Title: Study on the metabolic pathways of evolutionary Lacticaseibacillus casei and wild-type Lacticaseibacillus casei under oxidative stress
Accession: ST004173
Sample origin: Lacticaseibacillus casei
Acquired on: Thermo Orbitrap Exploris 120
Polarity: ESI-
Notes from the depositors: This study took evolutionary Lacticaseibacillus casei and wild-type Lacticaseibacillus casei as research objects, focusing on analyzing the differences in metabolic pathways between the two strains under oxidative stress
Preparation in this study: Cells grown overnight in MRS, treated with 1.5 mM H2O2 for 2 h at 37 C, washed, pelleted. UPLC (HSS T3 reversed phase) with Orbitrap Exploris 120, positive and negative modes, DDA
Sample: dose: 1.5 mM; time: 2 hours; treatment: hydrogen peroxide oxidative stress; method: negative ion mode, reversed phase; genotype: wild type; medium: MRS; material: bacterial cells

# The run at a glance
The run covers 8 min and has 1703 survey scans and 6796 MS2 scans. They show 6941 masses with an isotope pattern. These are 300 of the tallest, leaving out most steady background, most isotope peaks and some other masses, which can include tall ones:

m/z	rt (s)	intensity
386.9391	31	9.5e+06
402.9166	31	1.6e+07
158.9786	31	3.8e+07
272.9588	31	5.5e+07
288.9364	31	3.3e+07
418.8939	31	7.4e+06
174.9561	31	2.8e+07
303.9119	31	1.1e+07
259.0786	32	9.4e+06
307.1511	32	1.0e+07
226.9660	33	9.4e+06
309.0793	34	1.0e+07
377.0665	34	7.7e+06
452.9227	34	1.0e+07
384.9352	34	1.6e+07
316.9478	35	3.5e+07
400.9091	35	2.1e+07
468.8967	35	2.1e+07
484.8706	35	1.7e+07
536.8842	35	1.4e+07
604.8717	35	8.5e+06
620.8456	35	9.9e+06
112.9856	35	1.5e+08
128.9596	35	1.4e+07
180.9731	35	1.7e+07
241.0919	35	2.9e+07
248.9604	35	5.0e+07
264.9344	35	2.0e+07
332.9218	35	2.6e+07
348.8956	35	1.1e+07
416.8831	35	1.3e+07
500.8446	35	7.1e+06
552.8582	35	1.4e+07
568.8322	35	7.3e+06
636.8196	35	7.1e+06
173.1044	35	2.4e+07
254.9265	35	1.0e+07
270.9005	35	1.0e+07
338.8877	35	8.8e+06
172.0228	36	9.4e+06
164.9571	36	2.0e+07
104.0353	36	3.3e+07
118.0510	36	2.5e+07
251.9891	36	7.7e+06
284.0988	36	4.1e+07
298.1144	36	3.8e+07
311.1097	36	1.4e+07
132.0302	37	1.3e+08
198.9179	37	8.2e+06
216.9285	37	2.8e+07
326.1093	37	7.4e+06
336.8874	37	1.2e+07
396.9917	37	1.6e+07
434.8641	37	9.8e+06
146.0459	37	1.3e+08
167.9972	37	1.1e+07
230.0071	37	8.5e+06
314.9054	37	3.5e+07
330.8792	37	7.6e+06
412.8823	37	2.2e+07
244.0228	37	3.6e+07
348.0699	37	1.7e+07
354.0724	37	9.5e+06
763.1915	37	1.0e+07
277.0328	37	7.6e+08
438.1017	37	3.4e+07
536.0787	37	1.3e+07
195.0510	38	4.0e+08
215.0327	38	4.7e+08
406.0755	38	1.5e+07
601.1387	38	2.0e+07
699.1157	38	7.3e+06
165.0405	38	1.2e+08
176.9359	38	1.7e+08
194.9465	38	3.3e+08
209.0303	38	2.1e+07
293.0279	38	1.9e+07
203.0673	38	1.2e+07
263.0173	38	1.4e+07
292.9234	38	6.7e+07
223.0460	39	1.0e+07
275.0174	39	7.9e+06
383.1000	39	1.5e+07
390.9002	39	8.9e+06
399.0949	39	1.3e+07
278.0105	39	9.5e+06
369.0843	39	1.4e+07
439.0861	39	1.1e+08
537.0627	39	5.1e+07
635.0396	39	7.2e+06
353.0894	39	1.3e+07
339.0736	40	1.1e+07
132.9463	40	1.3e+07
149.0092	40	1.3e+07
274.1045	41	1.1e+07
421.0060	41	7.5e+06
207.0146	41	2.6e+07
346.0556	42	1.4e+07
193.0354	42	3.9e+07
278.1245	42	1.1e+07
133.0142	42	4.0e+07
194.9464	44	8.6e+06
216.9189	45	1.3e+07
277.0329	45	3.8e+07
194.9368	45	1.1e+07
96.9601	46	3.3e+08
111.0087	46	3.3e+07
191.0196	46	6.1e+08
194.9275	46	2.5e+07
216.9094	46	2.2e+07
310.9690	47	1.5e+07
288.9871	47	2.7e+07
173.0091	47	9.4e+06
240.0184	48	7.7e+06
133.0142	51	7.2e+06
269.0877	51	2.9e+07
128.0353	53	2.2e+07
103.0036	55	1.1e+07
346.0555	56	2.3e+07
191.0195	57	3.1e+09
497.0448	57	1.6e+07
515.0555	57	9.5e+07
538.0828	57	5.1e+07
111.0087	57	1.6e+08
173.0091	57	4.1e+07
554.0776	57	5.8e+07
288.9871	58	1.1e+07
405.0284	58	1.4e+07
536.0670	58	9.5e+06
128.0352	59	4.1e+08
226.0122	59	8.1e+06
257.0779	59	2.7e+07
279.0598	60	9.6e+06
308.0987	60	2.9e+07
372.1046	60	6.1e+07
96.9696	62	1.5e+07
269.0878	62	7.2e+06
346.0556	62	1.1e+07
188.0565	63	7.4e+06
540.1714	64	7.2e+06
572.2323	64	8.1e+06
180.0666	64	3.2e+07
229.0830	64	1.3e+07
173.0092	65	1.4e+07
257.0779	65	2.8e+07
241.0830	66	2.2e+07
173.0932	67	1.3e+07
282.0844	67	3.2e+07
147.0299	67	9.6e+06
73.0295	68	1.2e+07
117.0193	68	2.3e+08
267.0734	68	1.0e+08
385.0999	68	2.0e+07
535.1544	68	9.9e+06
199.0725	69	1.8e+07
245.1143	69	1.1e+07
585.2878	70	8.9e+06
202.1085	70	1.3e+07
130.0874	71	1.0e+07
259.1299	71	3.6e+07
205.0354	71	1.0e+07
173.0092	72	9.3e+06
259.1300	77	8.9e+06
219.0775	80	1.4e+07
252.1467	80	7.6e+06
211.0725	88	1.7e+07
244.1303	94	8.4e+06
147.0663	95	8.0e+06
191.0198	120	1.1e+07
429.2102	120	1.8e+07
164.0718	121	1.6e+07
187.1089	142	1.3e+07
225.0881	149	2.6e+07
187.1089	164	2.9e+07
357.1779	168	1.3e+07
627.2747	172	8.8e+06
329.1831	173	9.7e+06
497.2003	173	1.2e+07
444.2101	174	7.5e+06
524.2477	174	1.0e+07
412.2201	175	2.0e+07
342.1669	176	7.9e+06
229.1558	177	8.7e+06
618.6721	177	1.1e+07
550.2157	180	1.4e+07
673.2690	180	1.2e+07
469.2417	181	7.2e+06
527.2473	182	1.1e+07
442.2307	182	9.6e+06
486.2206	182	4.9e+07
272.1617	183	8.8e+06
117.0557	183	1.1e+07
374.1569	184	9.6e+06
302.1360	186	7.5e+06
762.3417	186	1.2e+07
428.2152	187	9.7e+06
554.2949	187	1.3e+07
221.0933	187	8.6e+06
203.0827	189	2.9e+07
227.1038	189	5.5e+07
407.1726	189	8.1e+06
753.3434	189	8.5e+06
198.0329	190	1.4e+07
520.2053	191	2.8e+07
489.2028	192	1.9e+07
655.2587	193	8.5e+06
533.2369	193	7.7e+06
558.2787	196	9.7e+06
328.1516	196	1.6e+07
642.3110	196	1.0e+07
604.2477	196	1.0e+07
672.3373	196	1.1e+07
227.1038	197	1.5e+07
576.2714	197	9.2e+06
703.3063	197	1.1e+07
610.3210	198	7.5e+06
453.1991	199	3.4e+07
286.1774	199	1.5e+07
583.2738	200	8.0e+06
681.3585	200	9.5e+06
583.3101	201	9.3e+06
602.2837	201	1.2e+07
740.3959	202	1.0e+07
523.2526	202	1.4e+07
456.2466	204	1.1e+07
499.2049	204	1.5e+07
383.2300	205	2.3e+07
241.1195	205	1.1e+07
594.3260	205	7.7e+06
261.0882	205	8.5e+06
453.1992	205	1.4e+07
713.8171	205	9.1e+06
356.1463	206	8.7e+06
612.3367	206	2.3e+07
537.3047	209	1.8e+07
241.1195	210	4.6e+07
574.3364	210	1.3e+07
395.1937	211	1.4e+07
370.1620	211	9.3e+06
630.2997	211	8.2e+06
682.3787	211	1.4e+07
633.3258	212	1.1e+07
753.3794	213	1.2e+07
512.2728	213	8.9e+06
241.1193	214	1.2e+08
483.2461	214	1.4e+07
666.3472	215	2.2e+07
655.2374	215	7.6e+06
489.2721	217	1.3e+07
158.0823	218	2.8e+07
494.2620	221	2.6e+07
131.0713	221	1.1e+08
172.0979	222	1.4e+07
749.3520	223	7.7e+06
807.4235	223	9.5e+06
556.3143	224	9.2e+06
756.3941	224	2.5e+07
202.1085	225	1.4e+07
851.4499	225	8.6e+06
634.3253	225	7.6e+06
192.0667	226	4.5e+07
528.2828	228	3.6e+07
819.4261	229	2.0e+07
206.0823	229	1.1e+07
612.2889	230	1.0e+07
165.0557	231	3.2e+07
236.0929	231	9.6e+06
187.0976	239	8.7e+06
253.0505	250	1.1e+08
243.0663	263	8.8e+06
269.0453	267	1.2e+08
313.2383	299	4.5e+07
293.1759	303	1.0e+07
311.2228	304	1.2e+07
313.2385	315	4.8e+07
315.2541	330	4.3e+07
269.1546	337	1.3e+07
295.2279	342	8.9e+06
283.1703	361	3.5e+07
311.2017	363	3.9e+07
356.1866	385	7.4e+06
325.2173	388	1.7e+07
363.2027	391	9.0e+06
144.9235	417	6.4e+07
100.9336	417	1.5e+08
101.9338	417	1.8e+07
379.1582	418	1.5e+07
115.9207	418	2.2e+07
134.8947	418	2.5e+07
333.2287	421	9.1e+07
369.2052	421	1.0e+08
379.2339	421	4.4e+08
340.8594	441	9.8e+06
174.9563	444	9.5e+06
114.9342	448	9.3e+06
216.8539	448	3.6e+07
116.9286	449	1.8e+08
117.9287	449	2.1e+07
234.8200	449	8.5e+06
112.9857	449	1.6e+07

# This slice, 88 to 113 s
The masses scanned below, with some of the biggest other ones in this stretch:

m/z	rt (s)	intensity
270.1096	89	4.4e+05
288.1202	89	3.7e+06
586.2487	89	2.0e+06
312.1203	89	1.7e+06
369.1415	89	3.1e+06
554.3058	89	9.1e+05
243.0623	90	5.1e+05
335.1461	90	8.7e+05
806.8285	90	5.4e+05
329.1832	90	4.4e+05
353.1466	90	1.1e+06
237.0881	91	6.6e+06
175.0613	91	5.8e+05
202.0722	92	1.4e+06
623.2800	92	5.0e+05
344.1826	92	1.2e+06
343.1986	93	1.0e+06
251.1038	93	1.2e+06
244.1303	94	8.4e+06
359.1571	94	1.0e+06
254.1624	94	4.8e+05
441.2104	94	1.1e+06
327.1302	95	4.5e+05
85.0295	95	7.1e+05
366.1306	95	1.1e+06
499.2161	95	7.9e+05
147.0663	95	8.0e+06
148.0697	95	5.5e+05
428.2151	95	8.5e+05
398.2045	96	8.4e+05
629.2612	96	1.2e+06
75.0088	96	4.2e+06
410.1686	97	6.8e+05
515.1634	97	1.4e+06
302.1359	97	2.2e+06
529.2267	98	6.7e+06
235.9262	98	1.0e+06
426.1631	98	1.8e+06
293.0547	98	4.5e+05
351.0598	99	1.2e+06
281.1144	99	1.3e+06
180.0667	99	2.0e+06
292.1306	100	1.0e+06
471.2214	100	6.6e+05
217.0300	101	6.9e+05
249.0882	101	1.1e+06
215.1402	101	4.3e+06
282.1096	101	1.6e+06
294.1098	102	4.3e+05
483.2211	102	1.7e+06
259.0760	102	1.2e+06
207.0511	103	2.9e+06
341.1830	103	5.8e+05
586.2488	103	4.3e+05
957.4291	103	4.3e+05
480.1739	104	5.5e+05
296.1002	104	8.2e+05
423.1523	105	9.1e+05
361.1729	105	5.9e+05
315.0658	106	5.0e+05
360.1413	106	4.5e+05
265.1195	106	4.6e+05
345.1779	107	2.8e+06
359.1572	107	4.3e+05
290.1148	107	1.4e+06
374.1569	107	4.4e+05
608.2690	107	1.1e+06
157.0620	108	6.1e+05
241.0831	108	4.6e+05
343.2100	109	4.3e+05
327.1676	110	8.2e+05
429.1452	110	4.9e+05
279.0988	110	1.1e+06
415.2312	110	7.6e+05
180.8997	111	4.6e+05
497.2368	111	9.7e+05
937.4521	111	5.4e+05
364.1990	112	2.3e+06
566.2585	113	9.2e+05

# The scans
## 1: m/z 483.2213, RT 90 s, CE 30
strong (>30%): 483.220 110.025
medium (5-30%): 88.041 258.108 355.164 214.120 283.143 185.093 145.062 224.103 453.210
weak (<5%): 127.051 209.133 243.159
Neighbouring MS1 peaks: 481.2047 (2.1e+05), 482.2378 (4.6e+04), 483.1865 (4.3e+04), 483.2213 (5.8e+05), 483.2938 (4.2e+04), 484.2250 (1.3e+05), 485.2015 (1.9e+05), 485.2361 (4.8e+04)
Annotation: Ion C20H31N6O8-, likely [M-H]- of C20H32N6O8; structure open. Confidence 0.98. Class: Polypeptides.
Assigned peaks: 88.041 C3H6NO2-; 110.025 C5H4NO2-; 127.051 C5H7N2O2-; 145.062 C5H9N2O3-; 185.093 C8H13N2O3-; 209.133 C16H17-; 214.120 C9H16N3O3-; 224.103 C10H14N3O3-; 258.108 C8H14N6O4-•; 283.143 C14H21NO5-•; 355.164 C17H25NO7-•; 453.210 C19H29N6O7-; 483.220 C20H31N6O8- (precursor)

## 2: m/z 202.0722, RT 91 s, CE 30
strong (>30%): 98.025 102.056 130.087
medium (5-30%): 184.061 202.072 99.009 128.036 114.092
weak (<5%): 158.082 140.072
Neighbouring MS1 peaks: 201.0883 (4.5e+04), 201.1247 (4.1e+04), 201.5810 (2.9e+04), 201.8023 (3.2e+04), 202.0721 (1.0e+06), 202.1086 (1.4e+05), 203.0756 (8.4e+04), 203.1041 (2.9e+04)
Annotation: Ion C8H12NO5-, likely [M-H]- of C8H13NO5; structure open. Confidence 1.00.
Assigned peaks: 98.025 C4H4NO2-; 99.009 C4H3O3-; 102.056 C4H8NO2-; 114.092 C6H12NO-; 128.036 C5H6NO3-; 130.087 C6H12NO2-; 158.082 C7H12NO3-; 184.061 C8H10NO4-; 202.072 C8H12NO5- (precursor)

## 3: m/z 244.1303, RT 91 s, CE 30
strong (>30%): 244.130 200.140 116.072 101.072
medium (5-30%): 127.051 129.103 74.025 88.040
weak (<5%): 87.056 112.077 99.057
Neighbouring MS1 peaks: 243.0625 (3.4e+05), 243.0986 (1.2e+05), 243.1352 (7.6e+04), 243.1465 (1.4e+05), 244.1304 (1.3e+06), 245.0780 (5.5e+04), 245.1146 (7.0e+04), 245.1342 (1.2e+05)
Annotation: The ion is C10H18N3O4-. Possibly formed in the source. Confidence 1.00.
Assigned peaks: 74.025 C2H4NO2-; 87.056 C3H7N2O-; 88.040 C3H6NO2-; 101.072 C4H9N2O-; 116.072 C5H10NO2-; 127.051 C5H7N2O2-; 129.103 C6H13N2O-; 200.140 C9H18N3O2-; 244.130 C10H18N3O4- (precursor)

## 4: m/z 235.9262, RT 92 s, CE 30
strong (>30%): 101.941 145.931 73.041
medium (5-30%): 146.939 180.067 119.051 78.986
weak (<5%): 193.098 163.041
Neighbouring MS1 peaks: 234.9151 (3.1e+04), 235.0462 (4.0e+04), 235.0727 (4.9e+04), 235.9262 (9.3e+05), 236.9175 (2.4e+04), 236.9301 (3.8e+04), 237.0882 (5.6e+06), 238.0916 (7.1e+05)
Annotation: Likely inorganic or metal-containing ion. Confidence 0.80.

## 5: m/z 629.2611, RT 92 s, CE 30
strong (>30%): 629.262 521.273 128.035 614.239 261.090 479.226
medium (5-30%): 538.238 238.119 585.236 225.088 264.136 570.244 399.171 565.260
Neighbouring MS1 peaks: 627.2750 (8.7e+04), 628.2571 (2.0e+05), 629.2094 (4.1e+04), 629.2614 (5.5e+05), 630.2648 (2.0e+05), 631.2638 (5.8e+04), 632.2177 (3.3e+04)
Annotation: Ion C26H41N6O10S-, likely [M-H]- of C26H42N6O10S; structure open. Confidence 0.96.
Assigned peaks: 128.035 C5H6NO3-; 479.226 C21H31N6O7-; 521.273 C24H37N6O7-; 585.236 C24H37N6O9S-; 614.239 C25H38N6O10S-•; 629.262 C26H41N6O10S- (precursor)
Chance of each structure for C26H42N6O10S [M-H]-: CS(=O)CCC(NC(=O)C1CCCN1C(=O)C(CCC(=O)O)NC(=O)C(CCCCN)NC(=O)C1CCC(=O)N1)C(=O)O (in silico) 0.21; none of these 0.79

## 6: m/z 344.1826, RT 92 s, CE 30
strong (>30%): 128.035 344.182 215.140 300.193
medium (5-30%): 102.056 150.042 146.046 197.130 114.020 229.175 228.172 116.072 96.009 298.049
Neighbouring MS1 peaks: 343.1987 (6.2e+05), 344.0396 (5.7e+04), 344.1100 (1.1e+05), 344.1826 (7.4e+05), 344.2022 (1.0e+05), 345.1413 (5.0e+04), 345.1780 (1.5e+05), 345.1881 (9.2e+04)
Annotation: Best ion formula, uncertain: C15H26N3O6-. Confidence 0.51.
Assigned peaks: 96.009 C4H2NO2-; 102.056 C4H8NO2-; 114.020 C4H4NO3-; 116.072 C5H10NO2-; 128.035 C5H6NO3-; 146.046 C5H8NO4-; 197.130 C10H17N2O2-; 215.140 C10H19N2O3-; 228.172 C11H22N3O2-; 300.193 C14H26N3O4-; 344.182 C15H26N3O6- (precursor)

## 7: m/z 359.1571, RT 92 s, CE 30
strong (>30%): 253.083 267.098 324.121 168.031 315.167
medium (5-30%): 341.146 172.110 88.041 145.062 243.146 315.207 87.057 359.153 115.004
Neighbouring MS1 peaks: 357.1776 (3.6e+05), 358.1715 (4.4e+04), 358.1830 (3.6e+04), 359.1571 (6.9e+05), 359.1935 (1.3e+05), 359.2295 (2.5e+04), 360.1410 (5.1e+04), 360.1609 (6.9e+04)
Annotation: Ion C14H23N4O7-, likely [M-H]- of C14H24N4O7; structure open. Confidence 0.97.
Assigned peaks: 87.057 C3H7N2O-; 88.041 C3H6NO2-; 115.004 C4H3O4-; 145.062 C5H9N2O3-; 168.031 C7H6NO4-; 172.110 C7H14N3O2-; 243.146 C10H19N4O3-; 253.083 C11H13N2O5-; 267.098 C12H15N2O5-; 315.167 C13H23N4O5-; 324.121 C14H18N3O6-; 341.146 C14H21N4O6-; 359.153 C14H23N4O7- (precursor)

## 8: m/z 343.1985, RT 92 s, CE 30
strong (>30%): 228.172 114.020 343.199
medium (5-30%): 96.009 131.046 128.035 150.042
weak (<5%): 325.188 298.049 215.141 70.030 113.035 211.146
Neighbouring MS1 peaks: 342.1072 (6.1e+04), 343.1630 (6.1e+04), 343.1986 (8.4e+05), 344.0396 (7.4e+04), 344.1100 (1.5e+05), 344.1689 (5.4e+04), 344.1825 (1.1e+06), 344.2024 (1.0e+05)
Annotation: The ion is C15H27N4O5-. Confidence 0.99.
Assigned peaks: 96.009 C4H2NO2-; 114.020 C4H4NO3-; 128.035 C5H6NO3-; 131.046 C4H7N2O3-; 215.141 C10H19N2O3-; 228.172 C11H22N3O2-; 325.188 C15H25N4O4-; 343.199 C15H27N4O5- (precursor)

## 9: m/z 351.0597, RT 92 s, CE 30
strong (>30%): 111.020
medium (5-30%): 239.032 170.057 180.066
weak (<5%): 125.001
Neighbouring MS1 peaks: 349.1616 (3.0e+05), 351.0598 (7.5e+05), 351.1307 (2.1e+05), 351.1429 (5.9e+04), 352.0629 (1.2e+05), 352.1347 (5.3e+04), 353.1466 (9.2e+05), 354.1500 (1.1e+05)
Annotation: Ion C11H16N2O9P-, likely [M-H]- of C11H17N2O9P; structure open. Confidence 0.97.
Assigned peaks: 111.020 C4H3N2O2-; 125.001 C2H6O4P-; 180.066 C9H10NO3-; 239.032 C7H12O7P-

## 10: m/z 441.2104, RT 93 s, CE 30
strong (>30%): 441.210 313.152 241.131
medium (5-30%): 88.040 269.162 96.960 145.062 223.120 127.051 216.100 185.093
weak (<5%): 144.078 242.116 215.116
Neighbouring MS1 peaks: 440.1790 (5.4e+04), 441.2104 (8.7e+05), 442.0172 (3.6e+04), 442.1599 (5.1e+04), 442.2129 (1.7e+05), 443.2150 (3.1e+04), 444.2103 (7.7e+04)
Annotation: Ion C18H29N6O7-, likely [M-H]- of C18H30N6O7; structure open. Confidence 0.97. Class: Polypeptides.
Assigned peaks: 88.040 C3H6NO2-; 127.051 C5H7N2O2-; 144.078 C5H10N3O2-; 145.062 C5H9N2O3-; 185.093 C8H13N2O3-; 216.100 C8H14N3O4-; 241.131 C10H17N4O3-; 269.162 C12H21N4O3-; 313.152 C13H21N4O5-; 441.210 C18H29N6O7- (precursor)
Chance of each structure for C18H30N6O7 [M-H]-: CC(N)C(=O)NCC(=O)N1CCCC1C(=O)NC(C)C(=O)NCC(=O)NC(C)C(=O)O (in silico) 0.06; CC(NC(=O)CNC(=O)C(C)NC(=O)C1CCCN1C(=O)C(C)NC(=O)CN)C(=O)O (in silico) 0.04; none of these 0.90

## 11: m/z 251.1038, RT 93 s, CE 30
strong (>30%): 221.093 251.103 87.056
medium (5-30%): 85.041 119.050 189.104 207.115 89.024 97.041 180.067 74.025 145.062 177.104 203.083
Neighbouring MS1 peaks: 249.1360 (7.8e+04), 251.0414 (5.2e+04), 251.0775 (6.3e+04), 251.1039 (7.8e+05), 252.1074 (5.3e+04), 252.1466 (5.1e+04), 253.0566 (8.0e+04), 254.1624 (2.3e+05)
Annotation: Ion C12H15N2O4-, likely [M-H]- of C12H16N2O4; structure open. Confidence 1.00. Class: Carboxylic acids and derivatives.
Assigned peaks: 74.025 C2H4NO2-; 85.041 C3H5N2O-; 87.056 C3H7N2O-; 89.024 C3H5O3-; 97.041 C4H5N2O-; 119.050 C8H7O-; 145.062 C5H9N2O3-; 177.104 C10H13N2O-; 180.067 C9H10NO3-; 189.104 C11H13N2O-; 203.083 C11H11N2O2-; 207.115 C11H15N2O2-; 221.093 C11H13N2O3-; 251.103 C12H15N2O4- (precursor)
Chance of each structure for C12H16N2O4 [M-H]-: CC(N)C(=O)NC(Cc1ccc(O)cc1)C(=O)O 0.48; H-Phe-Ser-OH, NC(Cc1ccccc1)C(=O)NC(CO)C(=O)O 0.07; none of these 0.45

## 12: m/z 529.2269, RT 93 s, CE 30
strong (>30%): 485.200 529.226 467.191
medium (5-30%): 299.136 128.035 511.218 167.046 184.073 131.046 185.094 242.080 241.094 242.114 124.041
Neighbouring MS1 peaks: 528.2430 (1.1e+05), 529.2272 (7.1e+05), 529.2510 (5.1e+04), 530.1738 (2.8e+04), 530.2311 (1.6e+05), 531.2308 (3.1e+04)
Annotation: The ion is C21H33N6O10-. Confidence 1.00.
Assigned peaks: 124.041 C6H6NO2-; 128.035 C5H6NO3-; 131.046 C4H7N2O3-; 167.046 C7H7N2O3-; 184.073 C7H10N3O3-; 185.094 C8H13N2O3-; 242.114 C10H16N3O4-; 299.136 C12H19N4O5-; 467.191 C19H27N6O8-; 485.200 C19H29N6O9-; 529.226 C21H33N6O10- (precursor)

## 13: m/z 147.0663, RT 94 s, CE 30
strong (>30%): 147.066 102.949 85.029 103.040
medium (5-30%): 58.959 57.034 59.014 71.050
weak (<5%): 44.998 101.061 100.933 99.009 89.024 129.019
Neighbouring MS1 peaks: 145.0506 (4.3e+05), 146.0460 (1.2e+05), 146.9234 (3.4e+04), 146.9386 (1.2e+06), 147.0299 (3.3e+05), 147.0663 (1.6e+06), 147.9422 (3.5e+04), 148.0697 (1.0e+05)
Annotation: The ion is C6H11O4-. Confidence 0.98. The spectrum may be mixed.
Assigned peaks: 44.998 CHO2-; 57.034 C3H5O-; 59.014 C2H3O2-; 71.050 C4H7O-; 85.029 C4H5O2-; 99.009 C4H3O3-; 101.061 C5H9O2-; 103.040 C4H7O3-; 147.066 C6H11O4- (precursor)

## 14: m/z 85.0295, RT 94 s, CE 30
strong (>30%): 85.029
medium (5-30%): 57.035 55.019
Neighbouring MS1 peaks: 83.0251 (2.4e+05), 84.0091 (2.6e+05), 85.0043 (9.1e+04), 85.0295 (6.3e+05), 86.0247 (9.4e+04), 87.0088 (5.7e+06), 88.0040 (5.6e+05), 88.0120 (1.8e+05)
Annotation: [M-H]- of C4H6O2; best candidate, uncertain: Methacrylic acid, C=C(C)C(=O)O. Confidence 0.53.
Assigned peaks: 55.019 C3H3O-; 57.035 C3H5O-; 85.029 C4H5O2- (precursor)
Chance of each structure for C4H6O2 [M-H]-: Methacrylic acid, C=C(C)C(=O)O 0.53; Crotonic acid, CC=CC(=O)O 0.14; none of these 0.33

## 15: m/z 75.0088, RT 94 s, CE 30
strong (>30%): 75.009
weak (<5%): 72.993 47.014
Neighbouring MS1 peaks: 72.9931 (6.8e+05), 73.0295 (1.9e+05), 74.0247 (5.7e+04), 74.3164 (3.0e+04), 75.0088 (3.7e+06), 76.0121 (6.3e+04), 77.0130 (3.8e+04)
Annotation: The ion is C2H3O3-. Possibly formed in the source.

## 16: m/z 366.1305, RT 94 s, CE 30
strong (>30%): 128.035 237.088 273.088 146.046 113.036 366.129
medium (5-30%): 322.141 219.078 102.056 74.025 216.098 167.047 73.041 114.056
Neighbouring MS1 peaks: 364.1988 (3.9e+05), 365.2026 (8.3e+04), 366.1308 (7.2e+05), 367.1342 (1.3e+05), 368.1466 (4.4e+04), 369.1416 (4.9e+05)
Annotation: Tentatively Gly-Tyr-Glu, NCC(=O)NC(Cc1ccc(O)cc1)C(=O)NC(CCC(=O)O)C(=O)O or a related isomer (C16H21N3O7, [M-H]-). Confidence 0.64.
Assigned peaks: 73.041 C2H5N2O-; 74.025 C2H4NO2-; 102.056 C4H8NO2-; 113.036 C4H5N2O2-; 114.056 C5H8NO2-; 128.035 C5H6NO3-; 146.046 C5H8NO4-; 167.047 C7H7N2O3-; 216.098 C8H14N3O4-; 219.078 C11H11N2O3-; 237.088 C11H13N2O4-; 273.088 C14H13N2O4-; 322.141 C15H20N3O5-; 366.129 C16H20N3O7- (precursor)

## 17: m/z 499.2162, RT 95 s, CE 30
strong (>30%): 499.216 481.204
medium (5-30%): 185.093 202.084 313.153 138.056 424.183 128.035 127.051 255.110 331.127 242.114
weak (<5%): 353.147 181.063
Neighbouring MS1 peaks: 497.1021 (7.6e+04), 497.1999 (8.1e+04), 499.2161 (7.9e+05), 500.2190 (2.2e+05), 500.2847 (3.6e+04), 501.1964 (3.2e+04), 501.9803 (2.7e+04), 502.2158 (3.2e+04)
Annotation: Ion C20H31N6O9-, likely [M-H]- of C20H32N6O9; structure open. Confidence 0.94.
Assigned peaks: 127.051 C5H7N2O2-; 128.035 C5H6NO3-; 138.056 C7H8NO2-; 181.063 C8H9N2O3-; 185.093 C8H13N2O3-; 202.084 C7H12N3O4-; 242.114 C10H16N3O4-; 255.110 C10H15N4O4-; 331.127 C12H19N4O7-; 353.147 C15H21N4O6-; 424.183 C18H26N5O7-; 481.204 C20H29N6O8-; 499.216 C20H31N6O9- (precursor)

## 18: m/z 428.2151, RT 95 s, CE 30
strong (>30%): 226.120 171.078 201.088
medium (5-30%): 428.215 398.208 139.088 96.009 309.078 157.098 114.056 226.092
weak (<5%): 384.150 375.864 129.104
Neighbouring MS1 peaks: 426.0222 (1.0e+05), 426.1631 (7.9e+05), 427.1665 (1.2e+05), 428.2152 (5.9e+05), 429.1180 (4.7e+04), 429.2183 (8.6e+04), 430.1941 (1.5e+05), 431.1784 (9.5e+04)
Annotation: The ion is C18H30N5O7-. Confidence 1.00. Class: Polypeptides.
Assigned peaks: 96.009 C4H2NO2-; 114.056 C5H8NO2-; 129.104 C6H13N2O-; 139.088 C7H11N2O-; 157.098 C7H13N2O2-; 171.078 C7H11N2O3-; 201.088 C8H13N2O4-; 226.120 C10H16N3O3-; 428.215 C18H30N5O7- (precursor)

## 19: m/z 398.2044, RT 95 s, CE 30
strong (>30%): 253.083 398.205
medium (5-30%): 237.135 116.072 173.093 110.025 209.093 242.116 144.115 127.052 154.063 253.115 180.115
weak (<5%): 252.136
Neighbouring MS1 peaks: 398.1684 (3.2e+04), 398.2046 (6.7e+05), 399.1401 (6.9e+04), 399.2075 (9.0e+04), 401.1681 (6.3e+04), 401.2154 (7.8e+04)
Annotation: Precursor ion composition C17H28N5O6-; no structure assigned.
Assigned peaks: 110.025 C5H4NO2-; 116.072 C5H10NO2-; 127.052 C5H7N2O2-; 144.115 C6H14N3O-; 154.063 C6H8N3O2-; 173.093 C7H13N2O3-; 180.115 C9H14N3O-; 209.093 C10H13N2O3-; 252.136 C12H18N3O3-; 253.083 C11H13N2O5-; 253.115 C7H17N4O6-; 398.205 C17H28N5O6- (precursor)

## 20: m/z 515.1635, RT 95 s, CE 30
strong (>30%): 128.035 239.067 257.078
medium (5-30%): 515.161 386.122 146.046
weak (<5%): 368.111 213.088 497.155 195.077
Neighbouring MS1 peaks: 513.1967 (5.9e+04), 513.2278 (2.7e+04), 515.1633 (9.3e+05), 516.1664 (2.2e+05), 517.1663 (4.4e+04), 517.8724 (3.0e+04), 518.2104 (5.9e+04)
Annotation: Best ion formula, uncertain: C20H27N4O12-. Confidence 0.85.
Assigned peaks: 128.035 C5H6NO3-; 146.046 C5H8NO4-; 213.088 C9H13N2O4-; 239.067 C10H11N2O5-; 257.078 C10H13N2O6-; 386.122 C17H22O10-•; 515.161 C20H27N4O12- (precursor)

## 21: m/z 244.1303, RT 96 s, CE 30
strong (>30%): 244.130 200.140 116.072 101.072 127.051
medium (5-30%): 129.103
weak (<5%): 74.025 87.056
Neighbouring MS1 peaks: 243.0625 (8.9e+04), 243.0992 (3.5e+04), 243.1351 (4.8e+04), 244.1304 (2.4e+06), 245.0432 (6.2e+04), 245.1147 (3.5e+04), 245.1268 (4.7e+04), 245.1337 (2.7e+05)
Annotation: The ion is C10H18N3O4-. Confidence 1.00.
Assigned peaks: 74.025 C2H4NO2-; 87.056 C3H7N2O-; 101.072 C4H9N2O-; 116.072 C5H10NO2-; 127.051 C5H7N2O2-; 129.103 C6H13N2O-; 200.140 C9H18N3O2-; 244.130 C10H18N3O4- (precursor)

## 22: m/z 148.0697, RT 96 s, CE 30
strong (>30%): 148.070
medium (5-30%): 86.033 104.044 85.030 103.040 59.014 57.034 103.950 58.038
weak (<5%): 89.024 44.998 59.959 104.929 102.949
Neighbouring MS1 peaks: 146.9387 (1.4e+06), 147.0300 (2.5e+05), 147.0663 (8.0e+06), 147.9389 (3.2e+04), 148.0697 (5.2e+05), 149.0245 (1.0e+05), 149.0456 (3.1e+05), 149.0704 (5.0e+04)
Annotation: The ion is C6H11O4-. The selected precursor is its M+1 isotope peak.

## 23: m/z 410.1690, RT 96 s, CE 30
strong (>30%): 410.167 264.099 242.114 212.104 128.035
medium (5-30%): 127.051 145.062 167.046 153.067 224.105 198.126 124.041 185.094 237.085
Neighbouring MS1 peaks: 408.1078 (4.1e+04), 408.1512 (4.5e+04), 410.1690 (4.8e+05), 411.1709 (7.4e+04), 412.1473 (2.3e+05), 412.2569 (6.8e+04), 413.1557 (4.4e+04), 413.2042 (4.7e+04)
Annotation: The ion is C17H24N5O7-. Confidence 0.98.
Assigned peaks: 124.041 C6H6NO2-; 127.051 C5H7N2O2-; 128.035 C5H6NO3-; 145.062 C5H9N2O3-; 153.067 C7H9N2O2-; 167.046 C7H7N2O3-; 185.094 C8H13N2O3-; 198.126 C9H16N3O2-; 212.104 C9H14N3O3-; 224.105 C10H14N3O3-; 237.085 C6H13N4O6-; 242.114 C10H16N3O4-; 264.099 C12H14N3O4-; 410.167 C17H24N5O7- (precursor)

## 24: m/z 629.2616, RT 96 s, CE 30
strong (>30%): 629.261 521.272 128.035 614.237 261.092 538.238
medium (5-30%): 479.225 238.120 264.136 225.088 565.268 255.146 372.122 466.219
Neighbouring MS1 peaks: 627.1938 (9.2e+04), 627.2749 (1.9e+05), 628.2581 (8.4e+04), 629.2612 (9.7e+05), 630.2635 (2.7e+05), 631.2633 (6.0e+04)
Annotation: Ion C26H41N6O10S-, likely [M-H]- of C26H42N6O10S; structure open. Confidence 0.97.
Assigned peaks: 128.035 C5H6NO3-; 225.088 C10H13N2O4-; 238.120 C11H16N3O3-; 264.136 C13H18N3O3-; 521.272 C24H37N6O7-; 538.238 C23H34N6O9-•; 614.237 C25H38N6O10S-•; 629.261 C26H41N6O10S- (precursor)
Chance of each structure for C26H42N6O10S [M-H]-: CS(=O)CCC(NC(=O)C1CCCN1C(=O)C(CCC(=O)O)NC(=O)C(CCCCN)NC(=O)C1CCC(=O)N1)C(=O)O (in silico) 0.21; none of these 0.79

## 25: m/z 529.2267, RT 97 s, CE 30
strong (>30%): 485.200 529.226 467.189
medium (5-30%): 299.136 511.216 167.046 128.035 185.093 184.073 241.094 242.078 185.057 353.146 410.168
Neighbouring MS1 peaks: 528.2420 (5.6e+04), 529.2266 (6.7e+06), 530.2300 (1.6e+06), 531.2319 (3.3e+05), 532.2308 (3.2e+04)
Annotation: The ion is C21H33N6O10-. Confidence 1.00.
Assigned peaks: 128.035 C5H6NO3-; 167.046 C7H7N2O3-; 184.073 C7H10N3O3-; 185.093 C8H13N2O3-; 241.094 C9H13N4O4-; 242.078 C9H12N3O5-; 299.136 C12H19N4O5-; 410.168 C17H24N5O7-; 467.189 C19H27N6O8-; 485.200 C19H29N6O9-; 511.216 C21H31N6O9-; 529.226 C21H33N6O10- (precursor)

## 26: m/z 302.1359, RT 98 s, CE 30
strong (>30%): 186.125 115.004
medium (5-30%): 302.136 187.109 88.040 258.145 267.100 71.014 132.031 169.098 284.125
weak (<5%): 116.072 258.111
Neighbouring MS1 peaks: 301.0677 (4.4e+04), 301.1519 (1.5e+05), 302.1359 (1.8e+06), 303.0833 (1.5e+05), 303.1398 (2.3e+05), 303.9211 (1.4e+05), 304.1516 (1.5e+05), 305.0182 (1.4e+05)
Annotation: The ion is C12H20N3O6-. Confidence 1.00.
Assigned peaks: 71.014 C3H3O2-; 88.040 C3H6NO2-; 115.004 C4H3O4-; 116.072 C5H10NO2-; 132.031 C4H6NO4-; 169.098 C8H13N2O2-; 186.125 C8H16N3O2-; 187.109 C8H15N2O3-; 258.145 C11H20N3O4-; 267.100 C12H15N2O5-; 284.125 C12H18N3O5-; 302.136 C12H20N3O6- (precursor)

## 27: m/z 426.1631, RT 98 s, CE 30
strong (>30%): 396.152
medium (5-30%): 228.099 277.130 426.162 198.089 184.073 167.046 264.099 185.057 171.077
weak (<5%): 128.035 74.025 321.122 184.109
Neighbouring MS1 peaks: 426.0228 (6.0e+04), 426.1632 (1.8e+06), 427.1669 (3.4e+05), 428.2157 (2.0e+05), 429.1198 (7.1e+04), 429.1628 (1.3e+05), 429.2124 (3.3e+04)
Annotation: Ion C17H24N5O8-, likely [M-H]- of C17H25N5O8; structure open. Confidence 0.99.
Assigned peaks: 128.035 C5H6NO3-; 167.046 C7H7N2O3-; 171.077 C7H11N2O3-; 184.073 C7H10N3O3-; 185.057 C7H9N2O4-; 198.089 C8H12N3O3-; 228.099 C9H14N3O4-; 264.099 C12H14N3O4-; 277.130 C13H17N4O3-; 396.152 C16H22N5O7-; 426.162 C17H24N5O8- (precursor)
Chance of each structure for C17H25N5O8 [M-H]-: O=C(O)CNC(=O)C(CO)NC(=O)C1CCCN1C(=O)CNC(=O)C1CCC(=O)N1 (in silico) 0.16; O=C(O)CNC(=O)CNC(=O)C1CCCN1C(=O)C(CO)NC(=O)C1CCC(=O)N1 (in silico) 0.03; none of these 0.81

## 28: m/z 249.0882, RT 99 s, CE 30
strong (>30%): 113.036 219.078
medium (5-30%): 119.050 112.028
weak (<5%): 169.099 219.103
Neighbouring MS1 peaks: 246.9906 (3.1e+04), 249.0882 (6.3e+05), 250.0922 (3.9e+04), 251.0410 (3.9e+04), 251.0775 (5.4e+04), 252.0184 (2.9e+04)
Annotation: [M-H]- of C12H14N2O4; probably Cyclo-(D-seryl-tyrosyl), O=C1NC(Cc2ccc(O)cc2)C(=O)NC1CO or a near isomer. Confidence 0.71.
Assigned peaks: 113.036 C4H5N2O2-; 119.050 C8H7O-; 219.078 C11H11N2O3-

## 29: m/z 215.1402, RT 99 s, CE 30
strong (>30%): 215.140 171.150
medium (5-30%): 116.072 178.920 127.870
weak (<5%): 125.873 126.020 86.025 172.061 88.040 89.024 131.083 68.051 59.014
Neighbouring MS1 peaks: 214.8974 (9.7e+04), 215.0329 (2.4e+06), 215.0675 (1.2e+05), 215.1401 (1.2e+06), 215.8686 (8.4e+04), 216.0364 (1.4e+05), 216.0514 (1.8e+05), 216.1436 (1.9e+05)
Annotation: [M-H]- of C10H20N2O3; probably Valylvaline, CC(C)C(N)C(=O)NC(C(=O)O)C(C)C or a near isomer. Confidence 0.71. The spectrum may be mixed.
Assigned peaks: 86.025 C3H4NO2-; 88.040 C3H6NO2-; 89.024 C3H5O3-; 116.072 C5H10NO2-; 171.150 C9H19N2O-; 215.140 C10H19N2O3- (precursor)

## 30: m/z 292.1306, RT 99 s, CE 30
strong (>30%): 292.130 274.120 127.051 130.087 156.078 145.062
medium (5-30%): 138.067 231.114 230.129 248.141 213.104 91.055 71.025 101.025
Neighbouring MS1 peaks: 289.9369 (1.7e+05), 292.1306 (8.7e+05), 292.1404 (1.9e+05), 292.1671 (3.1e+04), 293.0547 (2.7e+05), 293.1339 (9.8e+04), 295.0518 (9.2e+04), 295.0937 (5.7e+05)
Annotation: [M-H]- of C14H19N3O4; probably Phe-Gln, NC(=O)CCC(NC(=O)C(N)Cc1ccccc1)C(=O)O or a near isomer. Confidence 0.87.
Assigned peaks: 71.025 C2H3N2O-; 91.055 C7H7-; 101.025 C4H5O3-; 127.051 C5H7N2O2-; 130.087 C6H12NO2-; 138.067 C6H8N3O-; 145.062 C5H9N2O3-; 156.078 C6H10N3O2-; 213.104 C13H13N2O-; 231.114 C13H15N2O2-; 248.141 C13H18N3O2-; 274.120 C14H16N3O3-; 292.130 C14H18N3O4- (precursor)

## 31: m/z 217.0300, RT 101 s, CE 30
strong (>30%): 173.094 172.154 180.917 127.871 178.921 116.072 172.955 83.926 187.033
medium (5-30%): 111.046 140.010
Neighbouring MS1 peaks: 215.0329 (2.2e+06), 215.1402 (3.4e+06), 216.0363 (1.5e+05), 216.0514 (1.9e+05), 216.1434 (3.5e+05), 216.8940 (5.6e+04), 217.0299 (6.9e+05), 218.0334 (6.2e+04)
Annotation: Likely inorganic or metal-containing ion. Confidence 0.80.

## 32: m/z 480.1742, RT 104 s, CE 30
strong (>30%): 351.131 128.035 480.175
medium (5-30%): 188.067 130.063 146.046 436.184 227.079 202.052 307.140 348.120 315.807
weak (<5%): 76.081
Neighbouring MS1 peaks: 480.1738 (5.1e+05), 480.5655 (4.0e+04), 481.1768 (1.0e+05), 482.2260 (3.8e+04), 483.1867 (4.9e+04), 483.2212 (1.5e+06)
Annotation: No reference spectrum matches. No formula scored well. Neutral losses: C5H7NO3 to 351.131. Small ions: 146.046 C5H8NO4-, 128.035 C5H6NO3-.

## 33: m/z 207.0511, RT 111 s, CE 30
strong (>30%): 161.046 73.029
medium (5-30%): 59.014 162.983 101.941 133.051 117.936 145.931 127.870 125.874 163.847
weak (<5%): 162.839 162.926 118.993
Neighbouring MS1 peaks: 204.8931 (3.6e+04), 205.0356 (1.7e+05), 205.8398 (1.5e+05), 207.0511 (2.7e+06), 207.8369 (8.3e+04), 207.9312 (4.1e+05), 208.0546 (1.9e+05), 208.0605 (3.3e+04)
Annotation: The ion is C7H11O7-. Confidence 1.00.
Assigned peaks: 59.014 C2H3O2-; 73.029 C3H5O2-; 133.051 C5H9O4-; 161.046 C6H9O5-

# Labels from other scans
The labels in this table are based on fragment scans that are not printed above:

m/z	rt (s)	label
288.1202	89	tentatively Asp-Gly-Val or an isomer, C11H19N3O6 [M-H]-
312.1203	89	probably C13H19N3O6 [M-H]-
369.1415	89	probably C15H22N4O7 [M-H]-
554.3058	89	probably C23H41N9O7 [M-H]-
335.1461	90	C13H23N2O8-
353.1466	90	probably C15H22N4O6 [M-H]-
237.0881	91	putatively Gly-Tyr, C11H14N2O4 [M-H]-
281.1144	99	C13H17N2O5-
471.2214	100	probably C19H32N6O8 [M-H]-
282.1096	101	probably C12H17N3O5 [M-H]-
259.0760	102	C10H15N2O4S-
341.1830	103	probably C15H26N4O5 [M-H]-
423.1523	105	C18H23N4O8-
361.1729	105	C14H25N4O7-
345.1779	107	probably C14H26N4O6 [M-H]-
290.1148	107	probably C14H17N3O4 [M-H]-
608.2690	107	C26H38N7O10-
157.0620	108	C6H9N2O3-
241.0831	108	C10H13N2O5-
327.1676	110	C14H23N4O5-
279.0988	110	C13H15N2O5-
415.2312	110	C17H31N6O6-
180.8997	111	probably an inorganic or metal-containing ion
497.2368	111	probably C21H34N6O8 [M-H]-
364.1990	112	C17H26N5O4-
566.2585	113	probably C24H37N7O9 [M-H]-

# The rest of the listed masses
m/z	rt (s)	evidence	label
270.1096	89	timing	probably [M-H-H2O]- of the molecule that gives 288.1202 (tentatively Asp-Gly-Val or an isomer)
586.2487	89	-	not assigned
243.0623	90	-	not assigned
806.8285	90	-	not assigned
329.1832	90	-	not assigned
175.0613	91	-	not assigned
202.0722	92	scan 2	probably C8H13NO5 [M-H]-
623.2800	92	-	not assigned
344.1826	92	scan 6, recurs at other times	tentatively C15H26N3O6- (perhaps background, or a peak's tail)
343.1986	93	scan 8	C15H27N4O5-
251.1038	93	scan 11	probably C12H16N2O4 [M-H]-
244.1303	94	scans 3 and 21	C10H18N3O4-
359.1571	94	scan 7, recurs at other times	probably C14H24N4O7 [M-H]- (perhaps background, or a peak's tail)
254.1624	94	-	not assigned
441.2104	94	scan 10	probably C18H30N6O7 [M-H]-
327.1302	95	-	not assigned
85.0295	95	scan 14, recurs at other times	tentatively Methacrylic acid, C4H6O2 [M-H]-, usually a lab contaminant (perhaps background, or a peak's tail)
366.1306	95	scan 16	tentatively Gly-Tyr-Glu or an isomer, C16H21N3O7 [M-H]-
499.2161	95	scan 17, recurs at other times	probably C20H32N6O9 [M-H]- (perhaps background, or a peak's tail)
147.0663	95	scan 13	C6H11O4- (the spectrum may be mixed)
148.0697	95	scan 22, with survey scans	probably an isotope peak of 147.0663
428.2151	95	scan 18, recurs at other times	C18H30N5O7- (perhaps background, or a peak's tail)
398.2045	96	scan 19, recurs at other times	C17H28N5O6- (perhaps background, or a peak's tail)
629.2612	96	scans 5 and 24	probably C26H42N6O10S [M-H]-
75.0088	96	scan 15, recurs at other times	probably C2H3O3- (perhaps background, or a peak's tail)
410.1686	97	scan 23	C17H24N5O7-
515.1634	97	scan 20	tentatively C20H27N4O12-
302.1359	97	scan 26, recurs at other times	C12H20N3O6- (perhaps background, or a peak's tail)
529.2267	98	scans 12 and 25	C21H33N6O10-
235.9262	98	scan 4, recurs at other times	probably an inorganic or metal-containing ion (perhaps background, or a peak's tail)
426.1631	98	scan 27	probably C17H25N5O8 [M-H]-
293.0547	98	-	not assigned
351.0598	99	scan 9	probably C11H17N2O9P [M-H]-
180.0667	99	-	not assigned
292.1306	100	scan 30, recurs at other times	likely Phe-Gln or an isomer, C14H19N3O4 [M-H]- (perhaps background, or a peak's tail)
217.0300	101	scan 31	probably an inorganic or metal-containing ion
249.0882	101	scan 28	likely Cyclo-(D-seryl-tyrosyl) or an isomer, C12H14N2O4 [M-H]-
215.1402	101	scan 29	likely Valylvaline or an isomer, C10H20N2O3 [M-H]- (the spectrum may be mixed)
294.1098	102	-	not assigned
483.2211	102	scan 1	probably C20H32N6O8 [M-H]-
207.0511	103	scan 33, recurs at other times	C7H11O7- (perhaps background, or a peak's tail)
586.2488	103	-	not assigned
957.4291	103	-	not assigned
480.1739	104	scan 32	not assigned
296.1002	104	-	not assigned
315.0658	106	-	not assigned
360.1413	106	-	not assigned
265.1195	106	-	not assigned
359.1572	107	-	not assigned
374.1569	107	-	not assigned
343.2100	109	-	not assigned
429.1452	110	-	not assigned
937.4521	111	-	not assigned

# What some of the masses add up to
- At 89 s, 2 masses probably come from one molecule, tentatively Asp-Gly-Val or an isomer (C11H19N3O6): 288.1202 [M-H]- and 270.1096 [M-H-H2O]-.